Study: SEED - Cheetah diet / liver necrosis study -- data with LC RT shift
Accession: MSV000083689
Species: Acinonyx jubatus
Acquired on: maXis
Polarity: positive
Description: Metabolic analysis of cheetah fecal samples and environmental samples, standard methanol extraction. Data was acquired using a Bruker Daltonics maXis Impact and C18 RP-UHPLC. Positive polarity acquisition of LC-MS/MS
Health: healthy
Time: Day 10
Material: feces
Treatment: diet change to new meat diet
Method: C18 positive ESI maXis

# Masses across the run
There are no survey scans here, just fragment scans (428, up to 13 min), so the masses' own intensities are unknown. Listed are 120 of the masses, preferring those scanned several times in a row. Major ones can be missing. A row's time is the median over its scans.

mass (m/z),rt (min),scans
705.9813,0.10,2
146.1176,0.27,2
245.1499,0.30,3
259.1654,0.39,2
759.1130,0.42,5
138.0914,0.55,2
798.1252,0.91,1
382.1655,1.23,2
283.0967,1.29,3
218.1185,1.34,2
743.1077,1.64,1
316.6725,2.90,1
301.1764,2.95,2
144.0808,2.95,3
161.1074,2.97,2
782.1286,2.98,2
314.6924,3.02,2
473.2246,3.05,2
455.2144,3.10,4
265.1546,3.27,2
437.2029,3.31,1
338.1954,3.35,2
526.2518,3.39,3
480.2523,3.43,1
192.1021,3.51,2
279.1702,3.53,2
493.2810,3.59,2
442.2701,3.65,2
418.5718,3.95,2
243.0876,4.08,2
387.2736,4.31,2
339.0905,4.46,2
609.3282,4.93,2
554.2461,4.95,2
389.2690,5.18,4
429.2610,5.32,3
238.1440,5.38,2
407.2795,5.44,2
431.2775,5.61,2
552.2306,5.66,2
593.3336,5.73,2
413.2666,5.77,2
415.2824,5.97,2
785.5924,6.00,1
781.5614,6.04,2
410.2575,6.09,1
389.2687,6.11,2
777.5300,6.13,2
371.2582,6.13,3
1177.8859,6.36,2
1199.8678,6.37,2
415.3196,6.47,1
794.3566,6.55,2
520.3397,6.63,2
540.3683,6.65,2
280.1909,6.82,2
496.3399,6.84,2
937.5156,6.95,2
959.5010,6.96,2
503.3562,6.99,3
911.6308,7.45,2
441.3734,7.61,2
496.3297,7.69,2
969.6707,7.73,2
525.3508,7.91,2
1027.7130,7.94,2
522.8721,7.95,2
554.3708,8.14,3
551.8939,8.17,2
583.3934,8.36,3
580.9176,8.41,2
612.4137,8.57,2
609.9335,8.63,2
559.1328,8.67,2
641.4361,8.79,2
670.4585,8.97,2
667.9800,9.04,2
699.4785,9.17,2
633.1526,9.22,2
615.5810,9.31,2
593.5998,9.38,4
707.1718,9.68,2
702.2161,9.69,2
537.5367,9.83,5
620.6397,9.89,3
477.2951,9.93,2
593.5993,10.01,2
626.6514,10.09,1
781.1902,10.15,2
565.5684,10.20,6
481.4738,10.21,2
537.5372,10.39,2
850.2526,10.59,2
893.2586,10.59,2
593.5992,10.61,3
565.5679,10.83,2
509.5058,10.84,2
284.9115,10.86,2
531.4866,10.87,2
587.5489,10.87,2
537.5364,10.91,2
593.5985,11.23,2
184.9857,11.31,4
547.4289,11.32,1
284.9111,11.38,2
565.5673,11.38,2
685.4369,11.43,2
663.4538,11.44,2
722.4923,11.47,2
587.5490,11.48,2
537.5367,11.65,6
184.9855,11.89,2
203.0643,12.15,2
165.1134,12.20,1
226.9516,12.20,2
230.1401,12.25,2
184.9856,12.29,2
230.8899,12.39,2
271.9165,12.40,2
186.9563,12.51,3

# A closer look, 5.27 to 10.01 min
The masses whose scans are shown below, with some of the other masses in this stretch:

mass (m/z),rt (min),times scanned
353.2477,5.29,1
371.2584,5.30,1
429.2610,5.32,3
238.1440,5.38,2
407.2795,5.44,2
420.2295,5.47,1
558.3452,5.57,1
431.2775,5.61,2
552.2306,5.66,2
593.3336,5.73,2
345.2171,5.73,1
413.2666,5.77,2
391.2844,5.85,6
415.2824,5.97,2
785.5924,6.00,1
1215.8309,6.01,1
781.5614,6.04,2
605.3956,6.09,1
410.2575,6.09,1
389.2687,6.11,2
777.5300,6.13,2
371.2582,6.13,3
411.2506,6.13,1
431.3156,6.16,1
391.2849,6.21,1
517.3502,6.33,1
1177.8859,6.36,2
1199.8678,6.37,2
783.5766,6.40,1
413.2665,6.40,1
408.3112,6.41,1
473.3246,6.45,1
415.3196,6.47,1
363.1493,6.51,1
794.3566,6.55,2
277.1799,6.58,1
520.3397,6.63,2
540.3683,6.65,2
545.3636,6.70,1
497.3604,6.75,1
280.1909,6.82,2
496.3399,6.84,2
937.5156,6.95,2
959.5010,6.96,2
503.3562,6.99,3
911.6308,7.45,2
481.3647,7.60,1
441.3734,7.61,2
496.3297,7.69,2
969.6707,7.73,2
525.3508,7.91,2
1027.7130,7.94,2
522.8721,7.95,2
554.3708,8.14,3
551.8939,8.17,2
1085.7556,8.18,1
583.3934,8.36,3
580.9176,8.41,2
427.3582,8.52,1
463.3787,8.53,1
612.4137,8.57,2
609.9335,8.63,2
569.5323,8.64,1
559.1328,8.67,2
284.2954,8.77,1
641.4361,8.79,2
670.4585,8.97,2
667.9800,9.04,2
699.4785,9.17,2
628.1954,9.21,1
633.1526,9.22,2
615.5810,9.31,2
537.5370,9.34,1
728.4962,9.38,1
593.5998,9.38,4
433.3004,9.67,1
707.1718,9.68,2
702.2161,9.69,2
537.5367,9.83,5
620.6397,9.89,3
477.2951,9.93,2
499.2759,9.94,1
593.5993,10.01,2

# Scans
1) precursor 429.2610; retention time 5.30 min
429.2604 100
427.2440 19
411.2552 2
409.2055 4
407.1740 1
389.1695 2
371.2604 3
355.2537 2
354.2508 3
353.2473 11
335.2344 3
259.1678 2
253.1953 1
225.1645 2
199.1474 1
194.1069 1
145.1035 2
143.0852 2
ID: Composition C24H38NaO5+; not identified further.

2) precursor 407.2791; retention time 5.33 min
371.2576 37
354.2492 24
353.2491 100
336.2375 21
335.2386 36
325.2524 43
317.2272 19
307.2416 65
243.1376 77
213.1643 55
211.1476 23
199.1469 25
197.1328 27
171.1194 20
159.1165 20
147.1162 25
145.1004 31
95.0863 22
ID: Likely 3-alpha-7-beta-12-keto, CC(CCC(=O)O)C1CCC2C3C(O)CC4CC(O)CCC4(C)C3CC(=O)C12C (C24H38O5, [M+H]+). Class: Steroids and steroid derivatives.
Peaks: 95.0863 = C7H11+ | 145.1004 = C11H13+ | 147.1162 = C11H15+ | 159.1165 = C12H15+ | 197.1328 = C15H17+ | 211.1476 = C16H19+ | 213.1643 = C16H21+ (C8H18O5 lost) | 307.2416 = C23H31+ | 317.2272 = C24H29+ | 325.2524 = C23H33O+ | 371.2576 = C24H35O3+ (2 H2O lost)
Possible structures for C24H38O5 [M+H]+ (probability): 3-alpha-7-beta-12-keto, CC(CCC(=O)O)C1CCC2C3C(O)CC4CC(O)CCC4(C)C3CC(=O)C12C 78% | CC(CCC(=O)O)C1CC(=O)C2C3CCC4CC(O)CCC4(C)C3CC(O)C12C 3% | not listed 19%

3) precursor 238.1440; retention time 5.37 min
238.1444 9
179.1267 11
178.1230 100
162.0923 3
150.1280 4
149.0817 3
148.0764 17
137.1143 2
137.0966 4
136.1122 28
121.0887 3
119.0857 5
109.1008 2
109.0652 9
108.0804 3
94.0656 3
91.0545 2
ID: Ion C13H20NO3+, likely [M+H]+ of C13H19NO3; structure open.
Peaks: 109.0652 = C7H9O+ (C6H11NO2 lost) | 119.0857 = C9H11+ (C4H9NO3 lost) | 136.1122 = C9H14N+ (C4H6O3 lost) | 148.0764 = C9H10NO+ (C4H10O2 lost) | 150.1280 = C10H16N+ (C3H4O3 lost) | 178.1230 = C11H16NO+ (C2H4O2 lost) | 238.1444 = C13H20NO3+ precursor

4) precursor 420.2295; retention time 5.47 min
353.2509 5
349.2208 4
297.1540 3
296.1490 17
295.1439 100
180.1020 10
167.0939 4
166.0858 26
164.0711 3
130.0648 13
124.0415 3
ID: Tentative composition C25H30N3O3+.
Peaks: 130.0648 = C9H8N+ | 166.0858 = C9H12NO2+ | 180.1020 = C10H14NO2+ | 295.1439 = C18H19N2O2+ (C7H11NO lost)

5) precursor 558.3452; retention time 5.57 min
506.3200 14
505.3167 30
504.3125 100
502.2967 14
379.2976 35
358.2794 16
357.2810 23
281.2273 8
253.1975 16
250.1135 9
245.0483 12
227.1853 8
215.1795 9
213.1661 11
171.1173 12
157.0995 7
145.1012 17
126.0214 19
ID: Tentatively CC(CCCC(C)C1CCC2C3C(O)CC4CC(O)CCC4(C)C3CC(O)C12C)C(=O)NCCS(=O)(=O)O or a related isomer (C29H51NO7S, [M+H]+). Class: Steroids and steroid derivatives.
Peaks: 126.0214 = C2H8NO3S+ | 145.1012 = C11H13+ | 171.1173 = C13H15+ | 215.1795 = C16H23+ | 245.0483 = C10H13O5S+ | 281.2273 = C21H29+ | 502.2967 = C26H46O7S+•
Possible structures for C29H51NO7S [M+H]+ (probability): CC(CCCC(C)C1CCC2C3C(O)CC4CC(O)CCC4(C)C3CC(O)C12C)C(=O)NCCS(=O)(=O)O 36% | not listed 64%

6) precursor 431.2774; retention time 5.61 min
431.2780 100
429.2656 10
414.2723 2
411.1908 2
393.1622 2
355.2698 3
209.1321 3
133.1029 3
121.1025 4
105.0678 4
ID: Composition C24H40NaO5+; not identified further. This scan alone may not settle the call.

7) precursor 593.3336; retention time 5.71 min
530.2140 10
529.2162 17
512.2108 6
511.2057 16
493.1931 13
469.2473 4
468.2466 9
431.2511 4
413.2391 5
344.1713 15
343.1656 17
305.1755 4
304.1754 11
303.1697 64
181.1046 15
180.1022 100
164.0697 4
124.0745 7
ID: Tentatively Urobilinogen, CCC1=C(C)C(Cc2[nH]c(Cc3[nH]c(CC4NC(=O)C(C)=C4CC)c(C)c3CCC(=O)O)c(CCC(=O)O)c2C)NC1=O (C33H44N4O6, [M+H]+). Class: Tetrapyrroles and derivatives.
Peaks: 180.1022 = C10H14NO2+ | 303.1697 = C17H23N2O3+ | 343.1656 = C19H23N2O4+ | 413.2391 = C19H33N4O6+ (C14H12 lost)
Possible structures for C33H44N4O6 [M+H]+ (probability): Urobilinogen, CCC1=C(C)C(Cc2[nH]c(Cc3[nH]c(CC4NC(=O)C(C)=C4CC)c(C)c3CCC(=O)O)c(CCC(=O)O)c2C)NC1=O 62% | CCC1=C(C)C(Cc2[nH]c(Cc3[nH]c(CC4NC(=O)C(CC)=C4C)c(C)c3CCC(=O)O)c(CCC(=O)O)c2C)NC1=O 6% | not listed 32%

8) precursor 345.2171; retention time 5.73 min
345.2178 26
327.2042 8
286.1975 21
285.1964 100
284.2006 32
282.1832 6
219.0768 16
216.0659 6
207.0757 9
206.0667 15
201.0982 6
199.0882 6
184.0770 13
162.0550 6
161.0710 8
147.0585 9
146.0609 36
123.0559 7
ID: Ion C20H29N2O3+, likely [M+H]+ of C20H28N2O3; structure open.
Peaks: 123.0559 = C6H7N2O+ | 146.0609 = C9H8NO+ (C11H21NO2 lost) | 161.0710 = C9H9N2O+ (C11H20O2 lost) | 162.0550 = C9H8NO2+ (C11H21NO lost) | 207.0757 = C10H11N2O3+ (C10H18 lost) | 216.0659 = C12H10NO3+ (C8H19N lost) | 219.0768 = C11H11N2O3+ (C9H18 lost) | 284.2006 = C19H26NO+ (CH3NO2 lost) | 285.1964 = C18H25N2O+ (C2H4O2 lost) | 345.2178 = C20H29N2O3+ precursor

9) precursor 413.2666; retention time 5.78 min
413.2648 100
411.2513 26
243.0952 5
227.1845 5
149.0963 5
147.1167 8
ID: Ion C24H38NaO4+, likely [M+Na]+ of C24H38O4; structure open.

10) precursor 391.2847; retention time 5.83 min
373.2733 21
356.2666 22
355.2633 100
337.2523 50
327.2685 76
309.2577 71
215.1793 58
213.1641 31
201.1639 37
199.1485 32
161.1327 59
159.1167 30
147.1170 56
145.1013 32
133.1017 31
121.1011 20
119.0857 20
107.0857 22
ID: Comes out with scan 9, and together they fit one molecule, C24H38O4, as [M+Na]+ there and [M+H]+ here. Level 2: 12-Ketolithocholic acid | C24H38O4 | [M+H]+ | CC(CCC(=O)O)C1CCC2C3CCC4CC(O)CCC4(C)C3CC(=O)C12C. Class: Lipids and lipid-like molecules / Steroids and steroid derivatives.
Peaks: 107.0857 = C8H11+ | 119.0857 = C9H11+ | 121.1011 = C9H13+ | 133.1017 = C10H13+ | 145.1013 = C11H13+ | 147.1170 = C11H15+ | 159.1167 = C12H15+ | 161.1327 = C12H17+ | 199.1485 = C15H19+ (C9H20O4 lost) | 201.1639 = C15H21+ (C9H18O4 lost) | 213.1641 = C16H21+ (C8H18O4 lost) | 215.1793 = C16H23+ (C8H16O4 lost) | 309.2577 = C23H33+ | 327.2685 = C23H35O+ (CH2O2 + H2O lost) | 337.2523 = C24H33O+ (3 H2O lost) | 355.2633 = C24H35O2+ (2 H2O lost) | 373.2733 = C24H37O3+ (H2O lost)

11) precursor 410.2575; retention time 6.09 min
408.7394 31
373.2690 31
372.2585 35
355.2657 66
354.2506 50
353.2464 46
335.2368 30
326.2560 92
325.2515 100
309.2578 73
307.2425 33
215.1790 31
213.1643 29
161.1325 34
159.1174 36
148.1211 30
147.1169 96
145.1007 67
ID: By mass alone: 161.1325 C12H17+, 159.1174 C12H15+, 147.1169 C11H15+, 145.1007 C11H13+.

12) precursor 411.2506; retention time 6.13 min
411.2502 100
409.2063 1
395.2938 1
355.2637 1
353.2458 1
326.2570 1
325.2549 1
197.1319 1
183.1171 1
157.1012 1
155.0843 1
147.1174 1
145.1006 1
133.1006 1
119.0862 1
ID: Tentative composition C24H36NaO4+.
Peaks: 119.0862 = C9H11+ | 133.1006 = C10H13+ | 145.1006 = C11H13+ | 147.1174 = C11H15+ | 157.1012 = C12H13+ | 183.1171 = C14H15+ | 197.1319 = C15H17+ | 353.2458 = C22H34NaO2+ (C2H2O2 lost) | 411.2502 = C24H36NaO4+ precursor
Possible structures for C24H36O4 [M+Na]+ (probability): 7alpha-hydroxy-3-oxochol-4-en-24-oate, CC(CCC(=O)O)C1CCC2C3C(O)CC4=CC(=O)CCC4(C)C3CCC12C 11% | 1alpha-Hydroxy-25,26,27-trinorvitamin D3 24-carboxylic acid, C=C1C(=CC=C2CCCC3(C)C2CCC3C(C)CCC(=O)O)CC(O)CC1O 4% | not listed 85%

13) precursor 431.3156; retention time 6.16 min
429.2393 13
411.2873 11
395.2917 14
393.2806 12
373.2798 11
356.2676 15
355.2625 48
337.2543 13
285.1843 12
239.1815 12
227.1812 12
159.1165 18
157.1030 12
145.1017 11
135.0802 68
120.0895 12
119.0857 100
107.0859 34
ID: Ion C27H43O4+, likely [M+H]+ of C27H42O4; structure open.
Peaks: 107.0859 = C8H11+ | 119.0857 = C9H11+ | 135.0802 = C9H11O+ | 145.1017 = C11H13+ | 159.1165 = C12H15+ | 285.1843 = C19H25O2+ (C8H18O2 lost) | 355.2625 = C24H35O2+ (C3H8O2 lost)

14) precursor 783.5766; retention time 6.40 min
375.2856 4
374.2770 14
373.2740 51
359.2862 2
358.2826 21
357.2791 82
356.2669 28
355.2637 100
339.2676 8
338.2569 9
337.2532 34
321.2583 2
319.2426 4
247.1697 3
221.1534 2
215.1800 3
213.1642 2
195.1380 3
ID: Tentatively CC(CCC(=O)O)C1CCC2C3C(O)CC4CC(OC(=O)CCC(C)C5CCC6C7C(O)CC8CC(O)CCC8(C)C7CC(O)C56C)CCC4(C)C3CCC12C or a related isomer (C48H78O8, [M+H]+).
Peaks: 319.2426 = C24H31+ | 337.2532 = C24H33O+ | 339.2676 = C24H35O+ | 355.2637 = C24H35O2+ | 357.2791 = C24H37O2+ | 373.2740 = C24H37O3+
Possible structures for C48H78O8 [M+H]+ (probability): CC(CCC(=O)O)C1CCC2C3C(O)CC4CC(OC(=O)CCC(C)C5CCC6C7C(O)CC8CC(O)CCC8(C)C7CC(O)C56C)CCC4(C)C3CCC12C 38% | CC(CCC(=O)OC1CCC2(C)C(C1)CC(O)C1C2CC(O)C2(C)C(C(C)CCC(=O)O)CCC12)C1CCC2C3CCC4CC(O)CCC4(C)C3CC(O)C12C 10% | CC(CCC(=O)OC1CCC2(C)C(C1)CC(O)C1C2CC(O)C2(C)C(C(C)CCC(=O)O)CCC12)C1CCC2C3C(O)CC4CC(O)CCC4(C)C3CCC12C 7% | not listed 45%

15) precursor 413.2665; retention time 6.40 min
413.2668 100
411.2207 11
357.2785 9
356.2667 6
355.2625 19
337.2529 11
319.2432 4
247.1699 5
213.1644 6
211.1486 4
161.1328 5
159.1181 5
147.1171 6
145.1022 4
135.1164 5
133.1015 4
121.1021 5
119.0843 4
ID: Ion C24H38NaO4+, likely [M+Na]+ of C24H38O4; structure open. Class: Steroids and steroid derivatives.
Peaks: 121.1021 = C9H13+ | 133.1015 = C10H13+ | 135.1164 = C10H15+ | 145.1022 = C11H13+ | 147.1171 = C11H15+ | 161.1328 = C12H17+ | 211.1486 = C16H19+ | 213.1644 = C16H21+ | 247.1699 = C16H23O2+ (C8H15NaO2 lost) | 319.2432 = C24H31+ | 337.2529 = C24H33O+ | 355.2625 = C24H35O2+ | 413.2668 = C24H38NaO4+ precursor

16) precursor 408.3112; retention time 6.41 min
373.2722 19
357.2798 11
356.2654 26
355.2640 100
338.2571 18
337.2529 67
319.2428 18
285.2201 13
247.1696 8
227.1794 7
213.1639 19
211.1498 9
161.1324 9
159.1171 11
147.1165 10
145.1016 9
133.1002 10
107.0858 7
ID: Appears at about the same time as scan 15, and the two masses fit one molecule, C24H38O4, as [M+Na]+ there and [M+NH4]+ here. Tentatively 7alpha-hydroxy-3-oxo-5beta-cholan-24-oate, CC(CCC(=O)O)C1CCC2C3C(O)CC4CC(=O)CCC4(C)C3CCC12C or a related isomer (C24H38O4, [M+NH4]+). Class: Steroids and steroid derivatives.
Peaks: 107.0858 = C8H11+ | 145.1016 = C11H13+ | 147.1165 = C11H15+ | 159.1171 = C12H15+ | 161.1324 = C12H17+ | 213.1639 = C16H21+ | 247.1696 = C16H23O2+ (C8H19NO2 lost) | 319.2428 = C24H31+ | 337.2529 = C24H33O+ | 355.2640 = C24H35O2+ (2 H2O + NH3 lost)
Possible structures for C24H38O4 [M+NH4]+ (probability): 7alpha-hydroxy-3-oxo-5beta-cholan-24-oate, CC(CCC(=O)O)C1CCC2C3C(O)CC4CC(=O)CCC4(C)C3CCC12C 41% | 12alpha-hydroxy-3-oxo-5beta-cholan-24-oate, CC(CCC(=O)O)C1CCC2C3CCC4CC(=O)CCC4(C)C3CC(O)C12C 24% | 3beta-Hydroxy-11-oxo-5beta-cholan-24-oic Acid, CC(CCC(=O)O)C1CCC2C3CCC4CC(O)CCC4(C)C3C(=O)CC12C 6% | CC(CCC(=O)O)C1CCC2C3CC(=O)C4CC(O)CCC4(C)C3CCC12C 5% | not listed 24%

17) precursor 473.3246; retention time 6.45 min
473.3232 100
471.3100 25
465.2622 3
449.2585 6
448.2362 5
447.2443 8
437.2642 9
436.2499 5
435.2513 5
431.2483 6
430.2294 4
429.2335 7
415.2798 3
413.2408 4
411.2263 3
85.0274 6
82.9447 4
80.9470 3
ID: Composition C27H46NaO5+; not identified further. This scan alone may not settle the call.

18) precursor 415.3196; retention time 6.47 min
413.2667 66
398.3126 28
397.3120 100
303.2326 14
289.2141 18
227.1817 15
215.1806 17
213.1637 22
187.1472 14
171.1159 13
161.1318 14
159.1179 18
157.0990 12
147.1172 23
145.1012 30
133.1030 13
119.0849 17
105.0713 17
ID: Composition C27H43O3+; not identified further.

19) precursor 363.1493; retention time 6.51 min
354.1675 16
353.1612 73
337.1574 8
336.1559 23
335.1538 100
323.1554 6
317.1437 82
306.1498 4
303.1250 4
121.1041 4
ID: Losses from the precursor: CO to 335.1538, CH2O2 to 317.1437.

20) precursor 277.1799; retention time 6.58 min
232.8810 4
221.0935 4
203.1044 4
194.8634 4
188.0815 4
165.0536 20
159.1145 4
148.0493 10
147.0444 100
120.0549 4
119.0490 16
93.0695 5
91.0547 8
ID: Tentative composition C17H25O3+. The call may need more than this one scan.
Peaks: 91.0547 = C7H7+ (C10H18O3 lost) | 93.0695 = C7H9+ (C10H16O3 lost) | 119.0490 = C8H7O+ (C9H18O2 lost) | 147.0444 = C9H7O2+ (C8H18O lost)

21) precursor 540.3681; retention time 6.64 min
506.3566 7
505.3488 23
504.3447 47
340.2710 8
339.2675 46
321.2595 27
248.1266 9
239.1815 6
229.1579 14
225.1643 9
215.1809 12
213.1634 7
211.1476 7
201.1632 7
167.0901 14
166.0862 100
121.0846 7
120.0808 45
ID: Likely Phe-DCA, CC(CCC(=O)NC(Cc1ccccc1)C(=O)O)C1CCC2C3CCC4CC(O)CCC4(C)C3CC(O)C12C (C33H49NO5, [M+H]+). Class: Steroids and steroid derivatives.
Peaks: 120.0808 = C8H10N+ phenylalanine immonium | 166.0862 = C9H12NO2+ (*NC(Cc1ccccc1)C(=O)O) | 201.1632 = C15H21+ | 211.1476 = C16H19+ | 213.1634 = C16H21+ | 225.1643 = C17H21+ | 229.1579 = C16H21O+ | 339.2675 = C24H35O+
Possible structures for C33H49NO5 [M+H]+ (probability): Phe-DCA, CC(CCC(=O)NC(Cc1ccccc1)C(=O)O)C1CCC2C3CCC4CC(O)CCC4(C)C3CC(O)C12C 72% | Phenylalanine conjugated chenodeoxycholic acid, CC(CCC(=O)NC(Cc1ccccc1)C(=O)O)C1CCC2C3C(O)CC4CC(O)CCC4(C)C3CCC12C 4% | not listed 24%

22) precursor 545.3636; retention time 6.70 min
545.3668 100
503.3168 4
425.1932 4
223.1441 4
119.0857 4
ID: Tentative composition C37H45N4+.
Peaks: 119.0857 = C9H11+ | 503.3168 = C34H39N4+ (C3H6 lost) | 545.3668 = C37H45N4+ precursor

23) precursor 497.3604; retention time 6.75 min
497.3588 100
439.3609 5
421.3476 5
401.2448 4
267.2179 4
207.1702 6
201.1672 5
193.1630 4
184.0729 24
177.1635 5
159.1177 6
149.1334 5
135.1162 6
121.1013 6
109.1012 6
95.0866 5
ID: By mass alone: 121.1013 C9H13+, 109.1012 C8H13+.

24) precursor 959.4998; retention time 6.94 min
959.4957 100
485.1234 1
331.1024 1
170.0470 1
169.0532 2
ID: Composition C49H76NaO17+; not identified further. Another ion of the same compound would help confirm this.

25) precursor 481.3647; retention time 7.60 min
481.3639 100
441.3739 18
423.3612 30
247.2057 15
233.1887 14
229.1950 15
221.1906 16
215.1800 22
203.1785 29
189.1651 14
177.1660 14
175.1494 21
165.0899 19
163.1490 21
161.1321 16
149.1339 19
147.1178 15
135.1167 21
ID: Ion C30H50NaO3+, likely [M+Na]+ of C30H50O3; structure open.
Peaks: 135.1167 = C10H15+ | 147.1178 = C11H15+ | 161.1321 = C12H17+ | 163.1490 = C12H19+ | 215.1800 = C16H23+ | 221.1906 = C15H25O+ | 229.1950 = C17H25+ | 233.1887 = C14H26NaO+ | 247.2057 = C17H27O+ | 441.3739 = C30H49O2+ (HNaO lost) | 481.3639 = C30H50NaO3+ precursor

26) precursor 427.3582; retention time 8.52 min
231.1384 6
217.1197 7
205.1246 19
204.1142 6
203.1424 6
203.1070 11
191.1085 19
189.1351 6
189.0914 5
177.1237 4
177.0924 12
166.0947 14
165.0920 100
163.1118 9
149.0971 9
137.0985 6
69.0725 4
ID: Tentative composition C29H47O2+. Another ion of the same compound would help confirm this.
Peaks: 149.0971 = C10H13O+ | 163.1118 = C11H15O+ | 165.0920 = C10H13O2+ | 189.0914 = C12H13O2+ | 203.1070 = C13H15O2+ | 203.1424 = C14H19O+ | 231.1384 = C15H19O2+ (C14H28 lost)

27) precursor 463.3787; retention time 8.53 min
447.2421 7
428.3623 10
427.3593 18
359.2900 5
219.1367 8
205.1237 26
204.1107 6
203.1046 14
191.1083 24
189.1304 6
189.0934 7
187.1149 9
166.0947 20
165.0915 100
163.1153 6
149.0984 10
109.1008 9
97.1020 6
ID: Tentative composition C29H51O4+. Another ion of the same compound would help confirm this.

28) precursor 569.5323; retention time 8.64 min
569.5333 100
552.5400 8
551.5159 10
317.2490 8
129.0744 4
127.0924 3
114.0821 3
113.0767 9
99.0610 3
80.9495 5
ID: Likely inorganic or metal-containing ion. This scan alone may not settle the call.

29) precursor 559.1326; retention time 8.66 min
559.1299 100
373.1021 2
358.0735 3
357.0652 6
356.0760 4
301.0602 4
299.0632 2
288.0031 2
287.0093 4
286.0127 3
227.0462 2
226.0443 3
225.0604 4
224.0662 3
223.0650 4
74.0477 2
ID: Likely siloxane background ion. This scan alone may not settle the call.

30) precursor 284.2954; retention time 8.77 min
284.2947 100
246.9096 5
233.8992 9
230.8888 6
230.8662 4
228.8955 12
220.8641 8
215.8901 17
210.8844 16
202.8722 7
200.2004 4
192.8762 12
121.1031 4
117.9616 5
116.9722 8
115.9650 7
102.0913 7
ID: Likely inorganic or metal-containing ion.

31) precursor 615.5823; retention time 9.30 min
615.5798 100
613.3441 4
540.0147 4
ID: Composition C38H76N2NaO2+; not identified further. Another ion of the same compound would help confirm this.

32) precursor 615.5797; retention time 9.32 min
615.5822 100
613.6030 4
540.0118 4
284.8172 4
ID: Composition C38H76N2NaO2+; not identified further. Another ion of the same compound would help confirm this.

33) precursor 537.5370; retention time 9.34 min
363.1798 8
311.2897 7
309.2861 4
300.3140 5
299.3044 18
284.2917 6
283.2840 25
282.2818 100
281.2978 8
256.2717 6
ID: Tentative composition C34H69N2O2+. This scan alone may not settle the call.

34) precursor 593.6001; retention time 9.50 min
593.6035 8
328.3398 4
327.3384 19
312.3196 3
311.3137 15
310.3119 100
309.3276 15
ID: Composition C38H77N2O2+; not identified further.

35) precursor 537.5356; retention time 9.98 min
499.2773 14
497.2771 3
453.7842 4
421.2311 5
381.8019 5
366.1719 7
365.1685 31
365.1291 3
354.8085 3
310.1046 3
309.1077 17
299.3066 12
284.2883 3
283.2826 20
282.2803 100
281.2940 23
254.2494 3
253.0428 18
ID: Composition C34H69N2O2+; not identified further.

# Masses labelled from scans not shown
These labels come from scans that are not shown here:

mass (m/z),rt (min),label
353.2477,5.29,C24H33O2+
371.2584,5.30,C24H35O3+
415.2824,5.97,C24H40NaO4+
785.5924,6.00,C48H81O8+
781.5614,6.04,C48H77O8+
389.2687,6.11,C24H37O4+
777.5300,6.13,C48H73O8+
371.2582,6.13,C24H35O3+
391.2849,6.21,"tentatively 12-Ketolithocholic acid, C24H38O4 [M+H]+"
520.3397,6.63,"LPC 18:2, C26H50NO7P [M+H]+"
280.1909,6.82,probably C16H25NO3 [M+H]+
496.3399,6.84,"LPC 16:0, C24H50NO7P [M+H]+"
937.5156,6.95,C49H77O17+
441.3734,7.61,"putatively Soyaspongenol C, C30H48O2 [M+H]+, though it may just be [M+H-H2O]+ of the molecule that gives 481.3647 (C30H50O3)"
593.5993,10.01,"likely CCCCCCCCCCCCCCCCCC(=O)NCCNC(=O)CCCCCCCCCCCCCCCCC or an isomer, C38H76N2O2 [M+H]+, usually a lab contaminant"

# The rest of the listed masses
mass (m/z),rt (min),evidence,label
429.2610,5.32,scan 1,probably C24H38NaO5+
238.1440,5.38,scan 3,probably C13H19NO3 [M+H]+
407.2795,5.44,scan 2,"likely 3-alpha-7-beta-12-keto, C24H38O5 [M+H]+"
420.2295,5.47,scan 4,tentatively C25H30N3O3+
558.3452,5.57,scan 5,"tentatively CC(CCCC(C)C1CCC2C3C(O)CC4CC(O)CCC4(C)C3CC(O)C12C)C(=O)NCCS(=O)(=O)O or an isomer, C29H51NO7S [M+H]+"
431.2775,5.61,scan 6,probably C24H40NaO5+
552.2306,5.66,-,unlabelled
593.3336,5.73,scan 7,"tentatively Urobilinogen, C33H44N4O6 [M+H]+"
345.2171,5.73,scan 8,probably C20H28N2O3 [M+H]+
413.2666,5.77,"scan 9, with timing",probably [M+Na]+ of the molecule that gives 391.2844 (putatively 12-Ketolithocholic acid)
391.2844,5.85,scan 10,"putatively 12-Ketolithocholic acid, C24H38O4 [M+H]+"
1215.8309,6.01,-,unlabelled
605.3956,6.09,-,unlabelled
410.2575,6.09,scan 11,unlabelled
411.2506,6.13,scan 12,tentatively C24H36NaO4+
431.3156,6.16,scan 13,probably C27H42O4 [M+H]+
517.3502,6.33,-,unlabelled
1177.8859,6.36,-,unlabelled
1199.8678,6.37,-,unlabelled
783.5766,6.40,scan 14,"tentatively CC(CCC(=O)O)C1CCC2C3C(O)CC4CC(OC(=O)CCC(C)C5CCC6C7C(O)CC8CC(O)CCC8(C)C7CC(O)C56C)CCC4(C)C3CCC12C or an isomer, C48H78O8 [M+H]+"
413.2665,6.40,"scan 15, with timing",probably [M+Na]+ of the molecule that gives 408.3112 (tentatively 7alpha-hydroxy-3-oxo-5beta-cholan-24-oate or an isomer)
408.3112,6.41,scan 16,"tentatively 7alpha-hydroxy-3-oxo-5beta-cholan-24-oate or an isomer, C24H38O4 [M+NH4]+"
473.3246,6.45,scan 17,probably C27H46NaO5+
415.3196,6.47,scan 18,probably C27H43O3+
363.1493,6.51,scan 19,unlabelled
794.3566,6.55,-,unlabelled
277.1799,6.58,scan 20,tentatively C17H25O3+
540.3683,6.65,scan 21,"likely Phe-DCA, C33H49NO5 [M+H]+"
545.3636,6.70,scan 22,tentatively C37H45N4+
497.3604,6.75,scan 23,unlabelled
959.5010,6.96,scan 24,probably C49H76NaO17+
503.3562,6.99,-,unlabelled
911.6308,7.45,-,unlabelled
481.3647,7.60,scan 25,probably C30H50O3 [M+Na]+
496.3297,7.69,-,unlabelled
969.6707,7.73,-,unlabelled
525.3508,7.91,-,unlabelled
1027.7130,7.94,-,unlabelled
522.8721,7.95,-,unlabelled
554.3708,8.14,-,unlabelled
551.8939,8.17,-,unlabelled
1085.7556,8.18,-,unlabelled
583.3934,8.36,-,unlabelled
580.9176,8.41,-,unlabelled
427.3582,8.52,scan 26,tentatively C29H47O2+
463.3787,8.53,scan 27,tentatively C29H51O4+
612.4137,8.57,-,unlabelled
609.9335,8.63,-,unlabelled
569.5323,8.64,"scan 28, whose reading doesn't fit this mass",unlabelled
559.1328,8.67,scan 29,probably a siloxane background ion
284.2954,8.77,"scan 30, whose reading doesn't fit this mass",unlabelled
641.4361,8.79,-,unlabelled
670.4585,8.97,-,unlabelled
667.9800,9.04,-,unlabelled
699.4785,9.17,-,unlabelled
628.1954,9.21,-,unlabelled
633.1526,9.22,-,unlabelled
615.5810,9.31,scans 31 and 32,probably C38H76N2NaO2+
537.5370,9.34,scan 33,tentatively C34H69N2O2+
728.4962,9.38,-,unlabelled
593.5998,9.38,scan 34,probably C38H77N2O2+
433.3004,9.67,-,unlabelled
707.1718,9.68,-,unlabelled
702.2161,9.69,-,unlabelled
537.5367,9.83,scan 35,probably C34H69N2O2+
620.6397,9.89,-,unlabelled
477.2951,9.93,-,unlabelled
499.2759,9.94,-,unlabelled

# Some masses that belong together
- At 5.85 min, 2 masses probably come from one molecule, putatively 12-Ketolithocholic acid (C24H38O4): 391.2844 [M+H]+ and 413.2666 [M+Na]+.
- At 6.41 min, 2 masses probably come from one molecule, tentatively 7alpha-hydroxy-3-oxo-5beta-cholan-24-oate or an isomer (C24H38O4): 408.3112 [M+NH4]+ and 413.2665 [M+Na]+.